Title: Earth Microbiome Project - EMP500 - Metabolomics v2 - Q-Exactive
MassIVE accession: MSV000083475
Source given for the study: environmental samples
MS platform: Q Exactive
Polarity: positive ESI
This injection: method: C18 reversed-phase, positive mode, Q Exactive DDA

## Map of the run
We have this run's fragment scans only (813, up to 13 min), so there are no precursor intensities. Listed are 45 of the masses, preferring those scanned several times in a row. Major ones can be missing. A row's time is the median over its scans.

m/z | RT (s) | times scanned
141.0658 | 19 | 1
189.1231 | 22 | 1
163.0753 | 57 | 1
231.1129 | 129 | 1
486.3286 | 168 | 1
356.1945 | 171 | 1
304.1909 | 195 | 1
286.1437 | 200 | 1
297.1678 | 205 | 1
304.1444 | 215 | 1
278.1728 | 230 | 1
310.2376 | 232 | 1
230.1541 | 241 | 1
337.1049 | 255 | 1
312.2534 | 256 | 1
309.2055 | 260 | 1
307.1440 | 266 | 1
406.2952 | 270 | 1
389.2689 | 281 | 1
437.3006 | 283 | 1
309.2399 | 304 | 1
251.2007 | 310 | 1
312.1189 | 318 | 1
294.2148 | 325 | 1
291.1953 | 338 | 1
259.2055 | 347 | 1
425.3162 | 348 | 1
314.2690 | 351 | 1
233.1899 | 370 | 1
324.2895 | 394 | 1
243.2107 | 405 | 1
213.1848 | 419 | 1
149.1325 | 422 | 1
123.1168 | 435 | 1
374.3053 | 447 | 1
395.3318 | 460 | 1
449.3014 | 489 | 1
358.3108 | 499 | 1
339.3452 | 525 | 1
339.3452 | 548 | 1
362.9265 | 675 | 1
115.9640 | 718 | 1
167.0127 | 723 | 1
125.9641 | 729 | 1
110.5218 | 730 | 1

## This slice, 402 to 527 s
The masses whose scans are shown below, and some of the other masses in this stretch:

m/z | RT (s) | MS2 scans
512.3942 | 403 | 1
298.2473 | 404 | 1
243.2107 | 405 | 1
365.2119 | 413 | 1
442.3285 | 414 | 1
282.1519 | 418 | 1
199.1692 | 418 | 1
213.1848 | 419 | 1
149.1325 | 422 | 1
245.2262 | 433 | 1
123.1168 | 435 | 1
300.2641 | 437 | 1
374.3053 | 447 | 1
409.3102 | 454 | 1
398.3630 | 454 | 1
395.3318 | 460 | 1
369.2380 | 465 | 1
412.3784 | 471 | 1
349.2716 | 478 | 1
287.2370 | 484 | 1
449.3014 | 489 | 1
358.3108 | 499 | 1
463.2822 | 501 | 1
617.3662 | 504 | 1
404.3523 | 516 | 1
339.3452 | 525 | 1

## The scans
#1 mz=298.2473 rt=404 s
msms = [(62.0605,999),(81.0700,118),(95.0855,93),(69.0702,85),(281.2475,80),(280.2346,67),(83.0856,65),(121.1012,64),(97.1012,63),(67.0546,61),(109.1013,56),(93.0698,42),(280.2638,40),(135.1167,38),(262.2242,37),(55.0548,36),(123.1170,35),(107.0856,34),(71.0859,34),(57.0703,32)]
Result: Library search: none. No confident formula. Small ions: 109.1013 C8H13+, 97.1012 C7H13+, 95.0855 C7H11+, 83.0856 C6H11+, 81.0700 C6H9+, 69.0702 C5H9+, 67.0546 C5H7+, 62.0605 C2H8NO+.

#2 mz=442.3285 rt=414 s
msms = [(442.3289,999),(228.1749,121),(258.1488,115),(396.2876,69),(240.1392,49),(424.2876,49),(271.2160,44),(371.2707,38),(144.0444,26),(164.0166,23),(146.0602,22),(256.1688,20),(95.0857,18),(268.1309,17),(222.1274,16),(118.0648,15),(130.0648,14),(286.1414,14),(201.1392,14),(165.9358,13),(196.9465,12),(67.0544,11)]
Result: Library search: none. No confident formula. Neutral losses: C2H6O to 396.2876. Small ions: 130.0648 C9H8N+, 118.0648 C8H8N+, 95.0857 C7H11+, 67.0544 C5H7+.

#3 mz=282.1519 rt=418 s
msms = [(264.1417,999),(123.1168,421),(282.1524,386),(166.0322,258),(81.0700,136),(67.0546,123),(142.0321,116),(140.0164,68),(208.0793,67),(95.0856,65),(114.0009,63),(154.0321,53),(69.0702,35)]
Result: Ion C15H24NO2S+, likely [M+H]+ of C15H23NO2S; structure open. (p = 0.80).
Peak formulas, by exact mass: 282.1524 C15H24NO2S+ precursor; 264.1417 C15H22NOS+ (loss of H2O); 208.0793 C11H14NOS+ (loss of C4H10O); 166.0322 C8H8NOS+ (loss of C7H16O); 154.0321 C7H8NOS+ (loss of C8H16O); 142.0321 C6H8NOS+ (loss of C9H16O); 140.0164 C6H6NOS+ (loss of C9H18O); 123.1168 C9H15+ (loss of C6H9NO2S); 114.0009 C4H4NOS+ (loss of C11H20O); 95.0856 C7H11+ (loss of C8H13NO2S); 81.0700 C6H9+; 67.0546 C5H7+

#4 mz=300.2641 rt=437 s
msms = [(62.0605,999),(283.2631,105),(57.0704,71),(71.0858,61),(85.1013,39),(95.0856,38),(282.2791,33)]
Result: Ion formula probably C16H34N3O2+. This spectrum alone may not be enough to confirm it. (p = 0.67).
Peak formulas, by exact mass: 71.0858 C5H11+; 62.0605 C2H8NO+; 57.0704 C4H9+

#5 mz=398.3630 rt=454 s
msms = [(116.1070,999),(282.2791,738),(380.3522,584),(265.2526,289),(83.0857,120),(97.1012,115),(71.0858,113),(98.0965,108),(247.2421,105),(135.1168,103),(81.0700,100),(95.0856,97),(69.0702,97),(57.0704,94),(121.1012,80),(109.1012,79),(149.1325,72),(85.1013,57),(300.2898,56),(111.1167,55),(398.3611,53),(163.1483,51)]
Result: A weak lead: Cer 24:1;O2, C24H47NO3, [M+H]+. (p = 0.51).
Peak formulas, by exact mass: 398.3611 C24H48NO3+ precursor; 380.3522 C24H46NO2+ (loss of H2O); 300.2898 C18H38NO2+ (loss of C6H10O); 282.2791 C18H36NO+ (loss of C6H12O2); 265.2526 C18H33O+ (loss of C6H15NO2); 163.1483 C12H19+; 149.1325 C11H17+; 135.1168 C10H15+; 116.1070 C6H14NO+; 111.1167 C8H15+; 109.1012 C8H13+; 98.0965 C6H12N+; 97.1012 C7H13+; 95.0856 C7H11+; 85.1013 C6H13+; 83.0857 C6H11+; 81.0700 C6H9+; 71.0858 C5H11+; 69.0702 C5H9+; 57.0704 C4H9+

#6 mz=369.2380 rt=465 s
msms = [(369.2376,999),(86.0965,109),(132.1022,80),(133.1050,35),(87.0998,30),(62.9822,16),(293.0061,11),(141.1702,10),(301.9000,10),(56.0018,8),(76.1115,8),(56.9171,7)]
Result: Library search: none. No confident formula. Small ions: 132.1022 C6H14NO2+, 86.0965 C5H12N+. Often a marker: 86.0965 (leucine or isoleucine immonium); isomers are possible.

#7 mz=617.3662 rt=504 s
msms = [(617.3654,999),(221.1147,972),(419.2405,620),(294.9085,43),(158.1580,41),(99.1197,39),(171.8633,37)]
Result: Ion formula probably C33H54NaO9+. (p = 0.72).
Peak formulas, by exact mass: 617.3654 C33H54NaO9+ precursor; 419.2405 C22H36NaO6+ (loss of C11H18O3); 221.1147 C11H18NaO3+

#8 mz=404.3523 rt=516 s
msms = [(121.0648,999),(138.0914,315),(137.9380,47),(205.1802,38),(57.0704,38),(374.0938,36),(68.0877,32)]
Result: Ion C26H46NO2+, likely [M+H]+ of C26H45NO2; structure open. (p = 0.75).
Peak formulas, by exact mass: 138.0914 C8H12NO+; 121.0648 C8H9O+

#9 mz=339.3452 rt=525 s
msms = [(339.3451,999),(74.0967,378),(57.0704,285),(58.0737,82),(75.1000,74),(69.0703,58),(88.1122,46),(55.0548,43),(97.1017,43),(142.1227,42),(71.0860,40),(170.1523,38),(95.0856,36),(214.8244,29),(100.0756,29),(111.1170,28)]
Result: Ion formula probably C22H44NO+. The selected precursor is its M+1 isotope peak. (p = 0.77)

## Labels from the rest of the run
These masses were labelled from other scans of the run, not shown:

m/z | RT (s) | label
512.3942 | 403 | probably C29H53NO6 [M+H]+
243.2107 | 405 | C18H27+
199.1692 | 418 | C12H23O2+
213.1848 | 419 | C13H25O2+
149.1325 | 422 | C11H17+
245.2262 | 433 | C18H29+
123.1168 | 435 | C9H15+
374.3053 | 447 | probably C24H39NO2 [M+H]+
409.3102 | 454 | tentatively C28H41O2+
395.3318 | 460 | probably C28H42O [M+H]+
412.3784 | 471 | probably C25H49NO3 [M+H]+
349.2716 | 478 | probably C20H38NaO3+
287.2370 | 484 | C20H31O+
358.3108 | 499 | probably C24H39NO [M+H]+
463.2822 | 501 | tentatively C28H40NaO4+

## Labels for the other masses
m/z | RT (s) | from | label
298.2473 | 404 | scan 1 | not assigned
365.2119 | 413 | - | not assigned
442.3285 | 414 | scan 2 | not assigned
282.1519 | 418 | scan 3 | probably C15H23NO2S [M+H]+
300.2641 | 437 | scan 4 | tentatively C16H34N3O2+
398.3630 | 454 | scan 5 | tentatively Cer 24:1;O2, C24H47NO3 [M+H]+
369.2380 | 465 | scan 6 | not assigned
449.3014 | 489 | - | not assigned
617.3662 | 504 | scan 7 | tentatively C33H54NaO9+
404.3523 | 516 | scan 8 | probably C26H45NO2 [M+H]+
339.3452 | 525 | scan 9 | perhaps an isotope peak of C22H44NO+